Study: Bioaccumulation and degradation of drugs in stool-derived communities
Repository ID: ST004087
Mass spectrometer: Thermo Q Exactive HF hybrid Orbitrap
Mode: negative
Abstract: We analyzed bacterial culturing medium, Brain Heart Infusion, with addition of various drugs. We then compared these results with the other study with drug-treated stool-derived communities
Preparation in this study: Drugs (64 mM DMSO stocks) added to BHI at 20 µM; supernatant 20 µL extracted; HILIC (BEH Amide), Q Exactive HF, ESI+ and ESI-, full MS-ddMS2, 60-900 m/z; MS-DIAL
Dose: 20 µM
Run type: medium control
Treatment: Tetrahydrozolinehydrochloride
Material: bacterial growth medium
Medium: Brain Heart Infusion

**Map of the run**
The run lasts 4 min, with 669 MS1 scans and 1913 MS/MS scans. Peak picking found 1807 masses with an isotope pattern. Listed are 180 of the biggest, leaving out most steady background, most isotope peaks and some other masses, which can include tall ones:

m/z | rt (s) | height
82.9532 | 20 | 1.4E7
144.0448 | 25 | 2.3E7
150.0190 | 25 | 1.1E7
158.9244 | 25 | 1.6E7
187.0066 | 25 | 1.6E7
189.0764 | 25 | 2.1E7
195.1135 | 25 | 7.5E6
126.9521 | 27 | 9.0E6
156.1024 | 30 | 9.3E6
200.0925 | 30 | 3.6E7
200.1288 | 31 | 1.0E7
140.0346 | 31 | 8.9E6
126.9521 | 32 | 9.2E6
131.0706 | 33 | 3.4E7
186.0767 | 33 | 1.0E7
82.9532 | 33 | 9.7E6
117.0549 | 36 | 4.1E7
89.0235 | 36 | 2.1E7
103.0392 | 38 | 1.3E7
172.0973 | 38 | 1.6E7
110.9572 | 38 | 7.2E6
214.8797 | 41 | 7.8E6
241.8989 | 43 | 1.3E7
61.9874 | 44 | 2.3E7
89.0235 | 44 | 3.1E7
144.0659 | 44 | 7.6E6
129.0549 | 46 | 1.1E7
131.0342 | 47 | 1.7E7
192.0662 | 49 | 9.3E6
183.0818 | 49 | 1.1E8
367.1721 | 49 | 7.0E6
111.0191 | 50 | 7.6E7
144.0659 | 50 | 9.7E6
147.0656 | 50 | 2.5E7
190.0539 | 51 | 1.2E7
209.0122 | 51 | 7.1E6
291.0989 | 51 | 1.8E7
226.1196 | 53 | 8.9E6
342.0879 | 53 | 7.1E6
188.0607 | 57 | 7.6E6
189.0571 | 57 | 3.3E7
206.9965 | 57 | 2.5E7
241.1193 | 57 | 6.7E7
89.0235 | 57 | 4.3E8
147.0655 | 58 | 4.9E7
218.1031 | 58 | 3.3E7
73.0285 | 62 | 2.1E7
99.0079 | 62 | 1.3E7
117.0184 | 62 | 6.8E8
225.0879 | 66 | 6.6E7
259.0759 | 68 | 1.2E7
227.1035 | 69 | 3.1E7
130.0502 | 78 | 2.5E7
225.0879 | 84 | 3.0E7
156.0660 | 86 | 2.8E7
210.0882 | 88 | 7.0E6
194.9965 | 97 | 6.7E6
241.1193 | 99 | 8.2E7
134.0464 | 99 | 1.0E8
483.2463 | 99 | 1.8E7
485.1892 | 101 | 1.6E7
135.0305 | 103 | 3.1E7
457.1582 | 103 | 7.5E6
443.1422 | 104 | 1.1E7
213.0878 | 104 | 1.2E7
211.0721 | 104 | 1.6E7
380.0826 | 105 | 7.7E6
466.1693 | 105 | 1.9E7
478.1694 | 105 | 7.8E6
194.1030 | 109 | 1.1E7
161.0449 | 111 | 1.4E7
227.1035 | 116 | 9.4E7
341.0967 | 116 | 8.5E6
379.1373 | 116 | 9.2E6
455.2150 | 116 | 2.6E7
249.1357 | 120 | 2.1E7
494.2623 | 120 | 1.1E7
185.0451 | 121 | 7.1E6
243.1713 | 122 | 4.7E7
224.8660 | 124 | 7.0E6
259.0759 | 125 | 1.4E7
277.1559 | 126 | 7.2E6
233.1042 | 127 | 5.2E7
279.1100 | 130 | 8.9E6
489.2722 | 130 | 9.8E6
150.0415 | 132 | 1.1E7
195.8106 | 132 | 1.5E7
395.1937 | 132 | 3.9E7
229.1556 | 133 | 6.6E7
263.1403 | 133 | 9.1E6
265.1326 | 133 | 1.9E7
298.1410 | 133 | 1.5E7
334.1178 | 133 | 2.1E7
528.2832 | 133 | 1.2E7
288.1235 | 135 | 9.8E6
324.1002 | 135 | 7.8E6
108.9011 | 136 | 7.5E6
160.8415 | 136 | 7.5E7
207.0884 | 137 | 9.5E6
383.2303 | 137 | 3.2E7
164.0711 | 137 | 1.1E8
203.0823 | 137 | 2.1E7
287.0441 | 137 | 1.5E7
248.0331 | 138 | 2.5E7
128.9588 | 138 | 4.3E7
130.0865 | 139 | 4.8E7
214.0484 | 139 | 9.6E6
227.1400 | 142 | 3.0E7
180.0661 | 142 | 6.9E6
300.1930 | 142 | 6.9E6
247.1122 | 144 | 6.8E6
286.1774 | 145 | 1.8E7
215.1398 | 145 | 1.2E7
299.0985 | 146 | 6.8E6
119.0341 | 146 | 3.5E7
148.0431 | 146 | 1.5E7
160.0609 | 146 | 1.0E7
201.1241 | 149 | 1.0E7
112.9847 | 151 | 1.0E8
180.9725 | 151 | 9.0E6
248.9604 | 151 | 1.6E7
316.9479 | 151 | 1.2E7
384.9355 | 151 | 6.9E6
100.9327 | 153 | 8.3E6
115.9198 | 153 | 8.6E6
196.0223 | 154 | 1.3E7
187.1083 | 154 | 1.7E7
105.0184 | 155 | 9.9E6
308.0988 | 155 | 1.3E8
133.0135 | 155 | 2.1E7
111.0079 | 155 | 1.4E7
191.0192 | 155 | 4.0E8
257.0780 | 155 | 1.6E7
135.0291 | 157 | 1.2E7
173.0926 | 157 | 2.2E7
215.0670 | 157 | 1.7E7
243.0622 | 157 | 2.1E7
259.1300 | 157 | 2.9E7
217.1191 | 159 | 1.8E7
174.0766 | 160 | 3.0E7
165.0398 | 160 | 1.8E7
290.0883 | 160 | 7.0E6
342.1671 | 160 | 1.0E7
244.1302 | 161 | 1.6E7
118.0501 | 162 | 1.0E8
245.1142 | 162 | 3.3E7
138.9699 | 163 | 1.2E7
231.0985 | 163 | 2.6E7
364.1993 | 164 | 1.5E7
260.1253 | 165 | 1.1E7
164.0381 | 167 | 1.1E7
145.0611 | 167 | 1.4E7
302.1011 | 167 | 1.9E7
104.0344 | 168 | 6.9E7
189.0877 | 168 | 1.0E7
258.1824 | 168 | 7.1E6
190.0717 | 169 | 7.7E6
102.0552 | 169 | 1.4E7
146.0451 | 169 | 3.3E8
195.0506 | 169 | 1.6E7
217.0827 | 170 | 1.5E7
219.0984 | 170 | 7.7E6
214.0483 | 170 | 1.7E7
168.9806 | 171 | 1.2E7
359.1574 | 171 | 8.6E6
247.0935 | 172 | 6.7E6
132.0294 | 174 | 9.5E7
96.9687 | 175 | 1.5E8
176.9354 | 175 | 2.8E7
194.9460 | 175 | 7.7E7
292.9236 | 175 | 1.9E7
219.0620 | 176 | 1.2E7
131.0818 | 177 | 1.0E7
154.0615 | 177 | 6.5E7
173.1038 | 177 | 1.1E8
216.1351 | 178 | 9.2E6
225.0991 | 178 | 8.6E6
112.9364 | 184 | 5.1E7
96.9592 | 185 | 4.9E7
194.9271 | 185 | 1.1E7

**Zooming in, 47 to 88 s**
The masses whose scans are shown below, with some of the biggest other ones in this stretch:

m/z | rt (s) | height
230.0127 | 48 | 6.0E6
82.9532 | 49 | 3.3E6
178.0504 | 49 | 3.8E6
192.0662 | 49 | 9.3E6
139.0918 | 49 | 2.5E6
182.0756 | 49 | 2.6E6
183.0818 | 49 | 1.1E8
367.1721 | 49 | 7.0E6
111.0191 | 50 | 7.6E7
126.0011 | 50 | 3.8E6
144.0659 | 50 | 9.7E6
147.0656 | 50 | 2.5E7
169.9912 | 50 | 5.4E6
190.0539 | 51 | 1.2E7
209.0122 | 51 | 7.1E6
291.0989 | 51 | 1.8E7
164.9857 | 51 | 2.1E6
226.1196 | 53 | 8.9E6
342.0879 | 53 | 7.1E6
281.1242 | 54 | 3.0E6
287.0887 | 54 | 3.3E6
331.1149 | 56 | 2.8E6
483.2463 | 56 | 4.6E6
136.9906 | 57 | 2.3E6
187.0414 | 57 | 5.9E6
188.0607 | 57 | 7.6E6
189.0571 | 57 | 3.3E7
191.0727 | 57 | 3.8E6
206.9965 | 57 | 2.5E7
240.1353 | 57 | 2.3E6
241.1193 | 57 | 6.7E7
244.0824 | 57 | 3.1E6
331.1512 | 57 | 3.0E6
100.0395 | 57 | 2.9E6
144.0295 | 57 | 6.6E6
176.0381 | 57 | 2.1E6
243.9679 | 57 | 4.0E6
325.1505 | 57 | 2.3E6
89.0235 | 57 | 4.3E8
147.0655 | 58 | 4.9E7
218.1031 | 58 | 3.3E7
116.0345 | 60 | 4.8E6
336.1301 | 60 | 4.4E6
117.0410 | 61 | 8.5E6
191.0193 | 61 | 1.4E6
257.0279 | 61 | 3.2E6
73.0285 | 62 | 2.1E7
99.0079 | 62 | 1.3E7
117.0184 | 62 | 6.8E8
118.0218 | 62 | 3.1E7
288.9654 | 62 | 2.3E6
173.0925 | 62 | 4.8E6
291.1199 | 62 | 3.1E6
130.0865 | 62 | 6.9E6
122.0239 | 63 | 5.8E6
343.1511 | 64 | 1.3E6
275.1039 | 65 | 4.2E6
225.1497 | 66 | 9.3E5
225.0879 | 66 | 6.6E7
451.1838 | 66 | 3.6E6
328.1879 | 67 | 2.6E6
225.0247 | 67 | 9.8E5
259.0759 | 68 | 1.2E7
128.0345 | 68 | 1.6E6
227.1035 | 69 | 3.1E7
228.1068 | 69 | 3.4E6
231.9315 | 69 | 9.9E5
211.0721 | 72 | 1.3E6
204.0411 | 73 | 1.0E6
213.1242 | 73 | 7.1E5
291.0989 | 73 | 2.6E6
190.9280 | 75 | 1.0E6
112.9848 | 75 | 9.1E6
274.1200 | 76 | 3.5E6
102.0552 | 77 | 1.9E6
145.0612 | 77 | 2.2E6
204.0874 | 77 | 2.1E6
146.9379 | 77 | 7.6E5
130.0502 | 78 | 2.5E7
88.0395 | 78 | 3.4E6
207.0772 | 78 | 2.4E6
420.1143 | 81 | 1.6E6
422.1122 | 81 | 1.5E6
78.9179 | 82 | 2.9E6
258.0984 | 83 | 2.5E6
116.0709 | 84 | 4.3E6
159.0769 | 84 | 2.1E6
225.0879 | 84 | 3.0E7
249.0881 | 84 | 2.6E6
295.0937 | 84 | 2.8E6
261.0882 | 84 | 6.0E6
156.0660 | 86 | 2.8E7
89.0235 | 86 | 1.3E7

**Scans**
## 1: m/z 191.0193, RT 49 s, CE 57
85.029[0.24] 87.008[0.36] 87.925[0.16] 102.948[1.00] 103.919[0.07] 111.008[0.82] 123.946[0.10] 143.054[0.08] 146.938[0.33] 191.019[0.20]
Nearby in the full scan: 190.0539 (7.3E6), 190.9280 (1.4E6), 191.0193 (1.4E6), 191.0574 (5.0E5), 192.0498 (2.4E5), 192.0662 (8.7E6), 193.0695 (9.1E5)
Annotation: The ion is C6H7O7-. This scan alone may not settle the call. The spectrum may be mixed.

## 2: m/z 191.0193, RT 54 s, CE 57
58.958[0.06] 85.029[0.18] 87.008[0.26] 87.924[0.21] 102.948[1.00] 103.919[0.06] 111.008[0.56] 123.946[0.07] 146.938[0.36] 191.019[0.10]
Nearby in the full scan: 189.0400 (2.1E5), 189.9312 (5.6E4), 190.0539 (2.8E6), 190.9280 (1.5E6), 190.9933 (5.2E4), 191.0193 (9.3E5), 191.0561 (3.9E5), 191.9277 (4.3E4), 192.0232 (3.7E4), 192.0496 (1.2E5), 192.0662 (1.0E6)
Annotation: The ion is C6H7O7-. Much of the strong signal is not assigned to this ion. The spectrum may be mixed.

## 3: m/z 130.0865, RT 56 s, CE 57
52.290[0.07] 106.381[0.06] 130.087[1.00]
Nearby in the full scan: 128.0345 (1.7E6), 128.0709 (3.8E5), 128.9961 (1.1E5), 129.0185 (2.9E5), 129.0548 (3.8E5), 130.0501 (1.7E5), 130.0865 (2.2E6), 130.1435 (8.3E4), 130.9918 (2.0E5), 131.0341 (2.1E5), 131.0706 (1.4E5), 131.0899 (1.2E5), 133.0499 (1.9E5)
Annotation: The ion is C6H12NO2-. May be an in-source fragment.

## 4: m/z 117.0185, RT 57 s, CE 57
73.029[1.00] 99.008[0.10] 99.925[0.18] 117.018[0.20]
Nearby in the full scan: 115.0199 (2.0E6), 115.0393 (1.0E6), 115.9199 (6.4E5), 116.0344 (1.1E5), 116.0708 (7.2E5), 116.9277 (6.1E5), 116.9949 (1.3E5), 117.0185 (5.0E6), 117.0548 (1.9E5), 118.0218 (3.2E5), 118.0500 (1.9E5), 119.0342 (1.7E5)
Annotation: Likely Succinic acid, O=C(O)CCC(=O)O (C4H6O4, [M-H]-). (p = 0.75).
Assigned peaks: 117.018 C4H5O4- (precursor); 99.008 C4H3O3- loss of H2O; 73.029 C3H5O2- loss of CO2
Candidates for C4H6O4 [M-H]-, with the chance of each: Succinic acid, O=C(O)CCC(=O)O, p=75%; not listed, p=25%

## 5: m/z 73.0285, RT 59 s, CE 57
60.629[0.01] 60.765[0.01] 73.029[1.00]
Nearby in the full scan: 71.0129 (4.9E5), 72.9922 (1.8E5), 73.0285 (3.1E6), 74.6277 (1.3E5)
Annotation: Comes out with scan 4, whose fragments include this mass, so it may be a piece broken off in the ion source. Going by this scan only: Ion formula probably C3H5O2-. May be an in-source fragment.

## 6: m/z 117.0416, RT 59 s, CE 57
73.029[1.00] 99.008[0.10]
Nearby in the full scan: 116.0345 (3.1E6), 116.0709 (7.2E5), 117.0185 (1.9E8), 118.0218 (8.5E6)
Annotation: Ion formula probably C2H5N4O2-. This scan alone may not settle the call. (p = 0.75) The spectrum may be mixed.
Candidates for C2H6N4O2 [M-H]-, with the chance of each: Biurea, NC(=O)NNC(N)=O, p=18%; not listed, p=82%

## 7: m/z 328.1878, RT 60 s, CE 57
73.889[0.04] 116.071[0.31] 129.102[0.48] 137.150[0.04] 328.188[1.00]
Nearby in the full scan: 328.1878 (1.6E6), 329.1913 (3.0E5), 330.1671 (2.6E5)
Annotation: The ion is C15H26N3O5-. This scan alone may not settle the call. (p = 0.92).
Assigned peaks: 328.188 C15H26N3O5- (precursor); 129.102 C6H13N2O-; 116.071 C5H10NO2-

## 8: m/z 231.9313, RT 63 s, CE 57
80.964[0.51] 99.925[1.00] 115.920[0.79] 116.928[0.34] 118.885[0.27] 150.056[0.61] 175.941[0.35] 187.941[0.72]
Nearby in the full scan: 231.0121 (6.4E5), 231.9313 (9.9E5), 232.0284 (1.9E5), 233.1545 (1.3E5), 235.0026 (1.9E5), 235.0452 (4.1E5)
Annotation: Likely inorganic or metal-containing ion. (p = 0.80)

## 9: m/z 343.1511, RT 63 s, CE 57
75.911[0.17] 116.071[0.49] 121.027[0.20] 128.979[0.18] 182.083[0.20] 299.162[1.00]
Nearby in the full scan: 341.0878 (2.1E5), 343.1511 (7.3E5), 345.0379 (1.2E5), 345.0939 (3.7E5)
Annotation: Ion formula probably C15H23N2O7-. (p = 0.71).
Assigned peaks: 299.162 C14H23N2O5- loss of CO2; 121.027 C7H5O2-; 116.071 C5H10NO2-

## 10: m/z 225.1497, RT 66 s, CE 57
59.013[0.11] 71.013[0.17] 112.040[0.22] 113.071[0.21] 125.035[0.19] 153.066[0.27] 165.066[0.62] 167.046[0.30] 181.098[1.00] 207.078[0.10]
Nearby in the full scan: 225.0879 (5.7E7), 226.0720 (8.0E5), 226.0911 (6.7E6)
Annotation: No confident formula. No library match. The spectrum may be mixed.

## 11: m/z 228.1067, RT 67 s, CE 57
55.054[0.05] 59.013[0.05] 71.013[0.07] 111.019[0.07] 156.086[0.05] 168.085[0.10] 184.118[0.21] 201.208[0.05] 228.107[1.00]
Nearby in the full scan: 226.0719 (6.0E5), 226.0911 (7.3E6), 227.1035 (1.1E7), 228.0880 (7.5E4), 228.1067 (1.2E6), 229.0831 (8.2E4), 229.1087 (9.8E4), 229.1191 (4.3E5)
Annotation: The ion is C10H15N2O4-. The selected precursor is its M+1 isotope peak.

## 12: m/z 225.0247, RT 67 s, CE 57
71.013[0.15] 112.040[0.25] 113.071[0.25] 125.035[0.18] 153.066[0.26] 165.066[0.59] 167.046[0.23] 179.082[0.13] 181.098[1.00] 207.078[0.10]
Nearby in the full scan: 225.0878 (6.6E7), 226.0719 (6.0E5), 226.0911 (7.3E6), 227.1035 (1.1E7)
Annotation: No confident formula. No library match. The spectrum may be mixed.

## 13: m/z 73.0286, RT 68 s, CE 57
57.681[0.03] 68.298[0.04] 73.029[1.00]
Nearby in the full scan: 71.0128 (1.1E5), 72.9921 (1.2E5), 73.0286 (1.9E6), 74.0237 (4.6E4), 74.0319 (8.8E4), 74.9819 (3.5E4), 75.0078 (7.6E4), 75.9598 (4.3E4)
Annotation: Comes out with scan 4, whose fragments include this mass, so it may be a piece formed before the scan. From this scan alone: Ion formula probably C3H5O2-. This ion alone may not settle the call.

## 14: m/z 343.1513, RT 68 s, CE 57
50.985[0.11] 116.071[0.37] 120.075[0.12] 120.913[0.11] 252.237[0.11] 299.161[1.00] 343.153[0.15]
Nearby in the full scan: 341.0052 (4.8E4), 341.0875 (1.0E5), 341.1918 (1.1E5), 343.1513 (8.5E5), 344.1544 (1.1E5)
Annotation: Ion formula probably C15H23N2O7-. This scan alone may not settle the call. (p = 0.69).
Assigned peaks: 299.161 C14H23N2O5- loss of CO2; 116.071 C5H10NO2-

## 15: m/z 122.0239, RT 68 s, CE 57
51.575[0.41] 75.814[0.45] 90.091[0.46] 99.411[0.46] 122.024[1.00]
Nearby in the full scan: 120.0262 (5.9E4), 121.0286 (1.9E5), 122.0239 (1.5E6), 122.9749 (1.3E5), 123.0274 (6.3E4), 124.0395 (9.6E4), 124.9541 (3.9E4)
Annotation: Ion formula probably C6H4NO2-. This scan alone may not settle the call. Much of the strong signal is not assigned to this ion.

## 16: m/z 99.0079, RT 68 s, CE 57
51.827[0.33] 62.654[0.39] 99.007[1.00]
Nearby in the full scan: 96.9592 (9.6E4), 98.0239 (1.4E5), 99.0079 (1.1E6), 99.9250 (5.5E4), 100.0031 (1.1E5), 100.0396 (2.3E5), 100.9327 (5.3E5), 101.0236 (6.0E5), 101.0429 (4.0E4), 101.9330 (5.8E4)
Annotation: Appears at about the same time as scan 4, which has this ion among its fragments, so it may be a piece formed before the scan. Going by this scan only: The ion is C4H3O3-. This scan alone may not settle the call.

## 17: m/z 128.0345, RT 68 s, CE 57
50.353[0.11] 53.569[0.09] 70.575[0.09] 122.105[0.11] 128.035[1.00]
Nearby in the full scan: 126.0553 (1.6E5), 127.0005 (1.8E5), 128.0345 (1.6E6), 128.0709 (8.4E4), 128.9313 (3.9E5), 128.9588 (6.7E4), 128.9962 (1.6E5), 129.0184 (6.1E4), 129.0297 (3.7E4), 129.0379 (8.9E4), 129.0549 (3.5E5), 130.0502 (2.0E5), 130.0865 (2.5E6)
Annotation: Ion formula probably C5H6NO3-. This scan alone may not settle the call.

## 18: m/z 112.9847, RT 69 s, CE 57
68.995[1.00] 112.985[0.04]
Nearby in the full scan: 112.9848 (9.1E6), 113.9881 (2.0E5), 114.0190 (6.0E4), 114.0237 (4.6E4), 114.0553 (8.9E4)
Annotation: Likely Trifluoroacetic acid, O=C(O)C(F)(F)F (C2HF3O2, [M-H]-). This scan alone may not settle the call. (p = 0.76).
Assigned peaks: 112.985 C2F3O2- (precursor); 68.995 CF3- loss of CO2
Candidates for C2HF3O2 [M-H]-, with the chance of each: Trifluoroacetic acid, O=C(O)C(F)(F)F, p=76%; not listed, p=24%

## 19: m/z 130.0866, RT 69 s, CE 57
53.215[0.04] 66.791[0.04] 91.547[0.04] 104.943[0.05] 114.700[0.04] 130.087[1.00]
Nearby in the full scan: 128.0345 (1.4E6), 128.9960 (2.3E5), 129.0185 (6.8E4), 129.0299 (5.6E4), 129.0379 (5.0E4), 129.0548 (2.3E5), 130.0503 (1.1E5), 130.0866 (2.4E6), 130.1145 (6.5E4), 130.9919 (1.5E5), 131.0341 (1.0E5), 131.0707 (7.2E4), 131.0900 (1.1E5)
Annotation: The ion is C6H12NO2-. May be an in-source fragment.

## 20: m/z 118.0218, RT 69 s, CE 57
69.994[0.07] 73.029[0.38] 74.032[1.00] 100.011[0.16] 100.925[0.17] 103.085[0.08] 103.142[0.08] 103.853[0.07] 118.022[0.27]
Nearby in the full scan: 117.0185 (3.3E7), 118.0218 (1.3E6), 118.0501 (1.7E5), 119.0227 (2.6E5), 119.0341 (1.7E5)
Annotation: The ion is C4H5O4-. The selected precursor is its M+1 isotope peak.

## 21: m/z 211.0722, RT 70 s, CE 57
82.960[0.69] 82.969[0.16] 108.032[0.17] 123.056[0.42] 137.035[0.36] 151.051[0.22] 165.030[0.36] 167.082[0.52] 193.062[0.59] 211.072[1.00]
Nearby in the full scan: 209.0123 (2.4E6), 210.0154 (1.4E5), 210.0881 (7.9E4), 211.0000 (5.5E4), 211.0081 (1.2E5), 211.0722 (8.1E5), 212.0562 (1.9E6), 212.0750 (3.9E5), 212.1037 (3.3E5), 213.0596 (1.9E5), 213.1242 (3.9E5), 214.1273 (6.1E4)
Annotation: Mass differences fit H2O to 193.062, CO2 to 167.082, C2H6O to 165.030, C2H4O2 to 151.051. No confident formula. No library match.

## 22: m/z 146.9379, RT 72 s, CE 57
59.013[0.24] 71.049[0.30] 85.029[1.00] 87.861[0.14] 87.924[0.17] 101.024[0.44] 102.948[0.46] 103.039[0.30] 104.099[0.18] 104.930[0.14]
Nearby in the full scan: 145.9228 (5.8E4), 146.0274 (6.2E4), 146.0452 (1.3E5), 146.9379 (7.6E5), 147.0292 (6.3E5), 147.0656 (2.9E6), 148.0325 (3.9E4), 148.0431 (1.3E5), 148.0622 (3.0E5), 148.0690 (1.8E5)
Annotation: Mass differences fit CO2 to 102.948. No confident formula. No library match. The spectrum may be mixed.

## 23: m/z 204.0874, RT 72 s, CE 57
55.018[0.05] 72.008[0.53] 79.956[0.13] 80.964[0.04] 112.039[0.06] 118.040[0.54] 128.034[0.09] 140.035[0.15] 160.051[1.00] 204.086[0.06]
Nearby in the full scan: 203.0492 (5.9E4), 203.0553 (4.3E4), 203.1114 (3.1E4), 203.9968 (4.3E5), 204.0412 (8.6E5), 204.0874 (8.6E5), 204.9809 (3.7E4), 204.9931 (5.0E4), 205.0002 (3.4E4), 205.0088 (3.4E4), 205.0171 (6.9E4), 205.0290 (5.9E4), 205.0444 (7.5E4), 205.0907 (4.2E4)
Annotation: The ion is C8H14NO5-. Much of the strong signal is not assigned to this ion. The spectrum may be mixed.

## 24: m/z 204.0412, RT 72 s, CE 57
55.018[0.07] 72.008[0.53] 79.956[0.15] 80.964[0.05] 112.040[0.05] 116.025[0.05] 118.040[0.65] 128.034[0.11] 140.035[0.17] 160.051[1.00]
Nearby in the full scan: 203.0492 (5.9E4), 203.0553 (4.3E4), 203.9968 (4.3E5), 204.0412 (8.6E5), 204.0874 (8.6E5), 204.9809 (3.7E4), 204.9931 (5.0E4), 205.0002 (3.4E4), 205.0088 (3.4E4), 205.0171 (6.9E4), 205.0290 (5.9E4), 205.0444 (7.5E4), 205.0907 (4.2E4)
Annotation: C9H6N3O3-; most likely C9H7N3O3 as [M-H]-. No structure assigned. (p = 0.88) The spectrum may be mixed.
Assigned peaks: 160.051 C8H6N3O- loss of CO2; 118.040 C6H4N3- loss of C3H2O3; 72.008 C2H2NO2-; 55.018 C3H3O-

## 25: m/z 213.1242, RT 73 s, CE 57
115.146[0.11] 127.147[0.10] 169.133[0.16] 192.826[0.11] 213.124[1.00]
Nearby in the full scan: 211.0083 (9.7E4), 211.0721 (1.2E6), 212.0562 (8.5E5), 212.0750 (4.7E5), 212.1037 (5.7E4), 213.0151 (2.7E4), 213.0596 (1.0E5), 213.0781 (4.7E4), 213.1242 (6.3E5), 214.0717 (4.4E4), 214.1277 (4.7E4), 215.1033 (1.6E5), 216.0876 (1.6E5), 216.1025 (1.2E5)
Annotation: Ion formula probably C10H17N2O3-.

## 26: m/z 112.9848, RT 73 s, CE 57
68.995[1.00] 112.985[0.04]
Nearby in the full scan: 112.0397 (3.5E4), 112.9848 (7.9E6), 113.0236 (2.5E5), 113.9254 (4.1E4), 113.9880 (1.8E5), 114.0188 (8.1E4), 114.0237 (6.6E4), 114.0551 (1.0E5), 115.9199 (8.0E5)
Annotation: Likely Trifluoroacetic acid, O=C(O)C(F)(F)F (C2HF3O2, [M-H]-). This scan alone may not settle the call. (p = 0.78).
Assigned peaks: 112.985 C2F3O2- (precursor); 68.995 CF3- loss of CO2
Candidates for C2HF3O2 [M-H]-, with the chance of each: Trifluoroacetic acid, O=C(O)C(F)(F)F, p=78%; not listed, p=22%

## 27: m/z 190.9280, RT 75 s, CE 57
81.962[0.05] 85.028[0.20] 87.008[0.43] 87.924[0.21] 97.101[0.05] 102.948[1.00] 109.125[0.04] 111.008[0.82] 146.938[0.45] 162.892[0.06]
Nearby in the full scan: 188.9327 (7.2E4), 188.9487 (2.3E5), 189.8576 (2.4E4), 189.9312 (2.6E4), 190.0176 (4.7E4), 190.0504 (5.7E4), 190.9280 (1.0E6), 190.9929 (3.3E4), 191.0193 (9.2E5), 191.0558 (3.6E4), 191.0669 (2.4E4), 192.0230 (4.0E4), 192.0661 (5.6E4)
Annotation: Likely inorganic or metal-containing ion. (p = 0.80) The spectrum may be mixed.

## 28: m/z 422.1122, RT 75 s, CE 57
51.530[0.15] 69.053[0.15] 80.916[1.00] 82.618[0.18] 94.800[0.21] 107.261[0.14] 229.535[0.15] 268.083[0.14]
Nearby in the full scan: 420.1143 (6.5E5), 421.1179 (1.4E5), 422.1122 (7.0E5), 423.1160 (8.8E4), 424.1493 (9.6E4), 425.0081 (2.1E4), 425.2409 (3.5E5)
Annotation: Ion formula probably C17H23BrN7O-. The selected precursor is its M+2 isotope peak.

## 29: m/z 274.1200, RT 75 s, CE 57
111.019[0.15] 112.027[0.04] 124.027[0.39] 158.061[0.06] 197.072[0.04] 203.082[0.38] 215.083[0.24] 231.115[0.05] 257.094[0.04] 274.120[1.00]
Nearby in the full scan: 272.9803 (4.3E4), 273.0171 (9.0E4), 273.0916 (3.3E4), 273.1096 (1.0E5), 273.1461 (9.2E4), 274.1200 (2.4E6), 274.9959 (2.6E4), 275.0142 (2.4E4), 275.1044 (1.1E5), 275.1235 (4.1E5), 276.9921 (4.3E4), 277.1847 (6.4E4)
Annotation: [M-H]- of C14H17N3O3; probably Cyclo(S-Phe-S-Gln), NC(=O)CCC1NC(=O)C(Cc2ccccc2)NC1=O or a near isomer. (p = 0.71).
Assigned peaks: 274.120 C14H16N3O3- (precursor); 257.094 C14H13N2O3- loss of NH3; 215.083 C12H11N2O2- loss of C2H5NO; 203.082 C11H11N2O2- loss of C3H5NO; 197.072 C12H9N2O- loss of C2H7NO2; 158.061 C10H8NO-; 111.019 C4H3N2O2-

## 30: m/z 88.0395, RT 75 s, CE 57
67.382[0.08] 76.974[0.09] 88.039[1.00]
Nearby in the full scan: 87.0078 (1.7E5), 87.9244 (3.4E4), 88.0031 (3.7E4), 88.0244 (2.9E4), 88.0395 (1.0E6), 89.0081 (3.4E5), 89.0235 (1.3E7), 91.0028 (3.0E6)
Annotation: Ion formula probably C3H6NO2-. May be an in-source fragment.

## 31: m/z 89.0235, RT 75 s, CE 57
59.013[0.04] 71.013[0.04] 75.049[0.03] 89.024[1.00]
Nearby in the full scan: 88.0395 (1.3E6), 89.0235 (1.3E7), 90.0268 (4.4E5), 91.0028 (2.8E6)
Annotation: Ion formula probably C3H5O3-. May be an in-source fragment. (p = 0.68).
Assigned peaks: 89.024 C3H5O3- (precursor); 71.013 C3H3O2- loss of H2O; 59.013 C2H3O2- loss of CH2O

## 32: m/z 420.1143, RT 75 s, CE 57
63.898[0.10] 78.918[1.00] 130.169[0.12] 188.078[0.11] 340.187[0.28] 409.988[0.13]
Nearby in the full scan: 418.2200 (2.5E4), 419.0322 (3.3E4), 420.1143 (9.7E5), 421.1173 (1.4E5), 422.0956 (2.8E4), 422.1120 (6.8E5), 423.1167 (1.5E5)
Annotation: Ion formula probably C17H23BrN7O-. This scan alone may not settle the call. (p = 0.80).
Assigned peaks: 340.187 C17H22N7O- loss of HBr; 78.918 Br-

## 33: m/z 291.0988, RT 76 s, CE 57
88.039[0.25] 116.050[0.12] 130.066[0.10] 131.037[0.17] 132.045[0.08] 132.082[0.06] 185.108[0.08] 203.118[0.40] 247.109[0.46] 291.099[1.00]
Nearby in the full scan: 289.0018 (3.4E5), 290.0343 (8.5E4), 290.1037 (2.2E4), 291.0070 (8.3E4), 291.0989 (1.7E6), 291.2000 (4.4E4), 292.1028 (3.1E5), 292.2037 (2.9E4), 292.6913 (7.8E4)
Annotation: Ion formula probably C14H15N2O5-. (p = 0.56).
Assigned peaks: 291.099 C14H15N2O5- (precursor); 247.109 C13H15N2O3- loss of CO2; 203.118 C12H15N2O- loss of C2O4; 185.108 C12H13N2-; 132.082 C9H10N-; 132.045 C8H6NO-; 130.066 C9H8N-; 116.050 C8H6N-; 88.039 C3H6NO2-

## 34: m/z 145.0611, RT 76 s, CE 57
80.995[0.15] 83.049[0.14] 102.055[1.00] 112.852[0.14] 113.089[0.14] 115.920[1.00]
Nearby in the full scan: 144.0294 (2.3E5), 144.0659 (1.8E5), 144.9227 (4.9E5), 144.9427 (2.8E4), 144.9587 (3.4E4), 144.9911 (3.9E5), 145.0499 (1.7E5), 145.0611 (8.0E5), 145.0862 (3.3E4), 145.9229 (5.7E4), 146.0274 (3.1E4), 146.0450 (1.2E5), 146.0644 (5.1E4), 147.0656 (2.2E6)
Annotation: The ion is C5H9N2O3-. This scan alone may not settle the call. Much of the strong signal is not assigned to this ion. The spectrum may be mixed.

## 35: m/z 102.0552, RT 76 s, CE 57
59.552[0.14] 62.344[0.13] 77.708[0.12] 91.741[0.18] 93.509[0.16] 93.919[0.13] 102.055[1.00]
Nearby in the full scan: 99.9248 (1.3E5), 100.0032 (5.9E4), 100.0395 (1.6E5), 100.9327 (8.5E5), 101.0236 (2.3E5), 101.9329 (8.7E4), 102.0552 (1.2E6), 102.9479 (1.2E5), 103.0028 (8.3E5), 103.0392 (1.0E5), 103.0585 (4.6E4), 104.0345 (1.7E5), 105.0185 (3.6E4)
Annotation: The ion is C4H8NO2-. May be an in-source fragment.

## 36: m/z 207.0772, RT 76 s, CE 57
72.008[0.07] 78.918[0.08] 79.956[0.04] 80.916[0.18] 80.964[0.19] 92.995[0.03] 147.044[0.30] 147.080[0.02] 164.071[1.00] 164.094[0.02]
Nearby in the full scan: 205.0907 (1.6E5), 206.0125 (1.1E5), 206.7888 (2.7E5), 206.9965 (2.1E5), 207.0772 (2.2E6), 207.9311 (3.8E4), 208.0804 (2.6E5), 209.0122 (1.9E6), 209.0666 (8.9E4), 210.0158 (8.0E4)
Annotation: Likely N-carbamoylphenylalanine, NC(=O)NC(Cc1ccccc1)C(=O)O (C10H12N2O3, [M-H]-). (p = 0.77).
Assigned peaks: 164.071 C9H10NO2- loss of HNCO; 147.044 C9H7O2- loss of CH4N2O; 72.008 C2H2NO2-
Candidates for C10H12N2O3 [M-H]-, with the chance of each: N-carbamoylphenylalanine, NC(=O)NC(Cc1ccccc1)C(=O)O, p=77%; not listed, p=23%

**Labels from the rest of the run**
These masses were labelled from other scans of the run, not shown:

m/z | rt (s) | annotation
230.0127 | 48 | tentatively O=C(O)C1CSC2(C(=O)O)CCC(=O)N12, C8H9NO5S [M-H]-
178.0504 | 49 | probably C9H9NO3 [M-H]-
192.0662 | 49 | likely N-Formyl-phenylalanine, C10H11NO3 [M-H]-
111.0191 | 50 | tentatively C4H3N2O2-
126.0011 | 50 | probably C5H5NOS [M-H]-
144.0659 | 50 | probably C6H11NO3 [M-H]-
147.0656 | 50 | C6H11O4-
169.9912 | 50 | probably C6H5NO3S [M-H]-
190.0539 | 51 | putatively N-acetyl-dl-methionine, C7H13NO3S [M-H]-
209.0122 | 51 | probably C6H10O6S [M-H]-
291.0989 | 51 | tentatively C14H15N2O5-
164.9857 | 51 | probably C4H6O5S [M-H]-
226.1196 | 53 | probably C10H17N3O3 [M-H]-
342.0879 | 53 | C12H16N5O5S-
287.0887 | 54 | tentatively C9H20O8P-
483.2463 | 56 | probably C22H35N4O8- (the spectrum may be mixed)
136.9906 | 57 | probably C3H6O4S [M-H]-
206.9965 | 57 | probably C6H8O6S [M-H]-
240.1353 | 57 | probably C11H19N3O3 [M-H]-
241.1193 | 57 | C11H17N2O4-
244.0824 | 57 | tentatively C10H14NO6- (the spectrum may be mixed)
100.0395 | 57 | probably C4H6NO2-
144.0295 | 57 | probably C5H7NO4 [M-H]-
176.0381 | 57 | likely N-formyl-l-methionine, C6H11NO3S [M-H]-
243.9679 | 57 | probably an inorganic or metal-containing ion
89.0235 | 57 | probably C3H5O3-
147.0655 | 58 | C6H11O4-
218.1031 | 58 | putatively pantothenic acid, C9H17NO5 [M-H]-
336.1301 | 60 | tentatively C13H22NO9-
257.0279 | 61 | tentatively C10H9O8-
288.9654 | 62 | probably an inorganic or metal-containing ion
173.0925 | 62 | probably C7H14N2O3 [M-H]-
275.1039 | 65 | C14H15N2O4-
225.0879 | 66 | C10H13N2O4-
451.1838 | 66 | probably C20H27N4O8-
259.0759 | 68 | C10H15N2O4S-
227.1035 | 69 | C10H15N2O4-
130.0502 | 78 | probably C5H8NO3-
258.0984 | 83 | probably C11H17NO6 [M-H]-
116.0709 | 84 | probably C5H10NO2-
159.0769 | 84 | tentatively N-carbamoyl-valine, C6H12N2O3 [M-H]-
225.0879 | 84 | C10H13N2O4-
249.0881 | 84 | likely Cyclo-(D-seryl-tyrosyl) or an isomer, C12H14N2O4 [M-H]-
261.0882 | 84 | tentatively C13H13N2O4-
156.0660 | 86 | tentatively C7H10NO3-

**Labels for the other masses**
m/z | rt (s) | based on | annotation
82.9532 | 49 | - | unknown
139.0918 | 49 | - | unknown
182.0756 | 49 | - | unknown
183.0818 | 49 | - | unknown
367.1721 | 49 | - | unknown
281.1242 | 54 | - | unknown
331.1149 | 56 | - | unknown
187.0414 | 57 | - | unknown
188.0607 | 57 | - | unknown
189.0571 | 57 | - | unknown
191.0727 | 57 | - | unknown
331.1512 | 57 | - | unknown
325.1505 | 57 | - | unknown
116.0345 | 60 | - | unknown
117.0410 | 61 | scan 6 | tentatively C2H5N4O2- (the spectrum may be mixed)
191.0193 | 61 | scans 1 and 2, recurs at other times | probably C6H7O7- (the spectrum may be mixed) (perhaps background, or a peak's tail)
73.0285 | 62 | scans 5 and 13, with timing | C3H5O2-, probably an in-source fragment of the molecule that gives 117.0184 (likely Succinic acid)
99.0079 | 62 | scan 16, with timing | C4H3O3-, probably an in-source fragment of the molecule that gives 117.0184 (likely Succinic acid)
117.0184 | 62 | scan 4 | likely Succinic acid, C4H6O4 [M-H]-
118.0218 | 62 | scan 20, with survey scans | probably an isotope peak of 117.0184
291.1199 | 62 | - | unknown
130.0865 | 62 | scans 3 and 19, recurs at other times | probably C6H12NO2- (perhaps background, or a peak's tail)
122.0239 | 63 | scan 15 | tentatively C6H4NO2- (the spectrum may be mixed)
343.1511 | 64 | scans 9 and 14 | tentatively C15H23N2O7-
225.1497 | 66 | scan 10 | unknown
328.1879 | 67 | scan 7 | probably C15H26N3O5-
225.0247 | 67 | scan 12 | unknown
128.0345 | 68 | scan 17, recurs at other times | tentatively C5H6NO3- (perhaps background, or a peak's tail)
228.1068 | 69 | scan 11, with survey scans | probably an isotope peak of 227.1035
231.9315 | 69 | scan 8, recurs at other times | probably an inorganic or metal-containing ion (perhaps background, or a peak's tail)
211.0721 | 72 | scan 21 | unknown
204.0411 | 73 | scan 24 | probably C9H7N3O3 [M-H]- (the spectrum may be mixed)
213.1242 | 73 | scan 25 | tentatively C10H17N2O3-
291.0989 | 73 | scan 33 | tentatively C14H15N2O5-
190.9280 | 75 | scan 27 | probably an inorganic or metal-containing ion
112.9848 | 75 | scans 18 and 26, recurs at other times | likely Trifluoroacetic acid, C2HF3O2 [M-H]-, usually a lab contaminant (perhaps background, or a peak's tail)
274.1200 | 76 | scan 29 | likely Cyclo(S-Phe-S-Gln) or an isomer, C14H17N3O3 [M-H]-
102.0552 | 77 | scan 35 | probably C4H8NO2-
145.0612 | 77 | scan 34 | probably C5H9N2O3- (the spectrum may be mixed)
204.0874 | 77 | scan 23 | probably C8H14NO5- (the spectrum may be mixed)
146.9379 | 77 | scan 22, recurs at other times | unknown (perhaps background, or a peak's tail)
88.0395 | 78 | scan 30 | tentatively C3H6NO2-
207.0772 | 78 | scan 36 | likely N-carbamoylphenylalanine, C10H12N2O3 [M-H]-
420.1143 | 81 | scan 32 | tentatively C17H23BrN7O-
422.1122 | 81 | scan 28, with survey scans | probably an isotope peak of 420.1143
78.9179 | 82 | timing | probably an in-source fragment of the molecule that gives 420.1143 (tentatively C17H23BrN7O-)
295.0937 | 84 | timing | probably [M+HCOO]- of the molecule that gives 249.0881 (likely Cyclo-(D-seryl-tyrosyl) or an isomer)
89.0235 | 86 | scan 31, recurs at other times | tentatively C3H5O3- (perhaps background, or a peak's tail)

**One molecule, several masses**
- At 62 s, 3 masses probably come from one molecule, likely Succinic acid (C4H6O4): 117.0184 [M-H]-, 73.0285 fragment and 99.0079 fragment.
- At 84 s, 2 masses probably come from one molecule, likely Cyclo-(D-seryl-tyrosyl) or an isomer (C12H14N2O4): 249.0881 [M-H]- and 295.0937 [M+HCOO]-.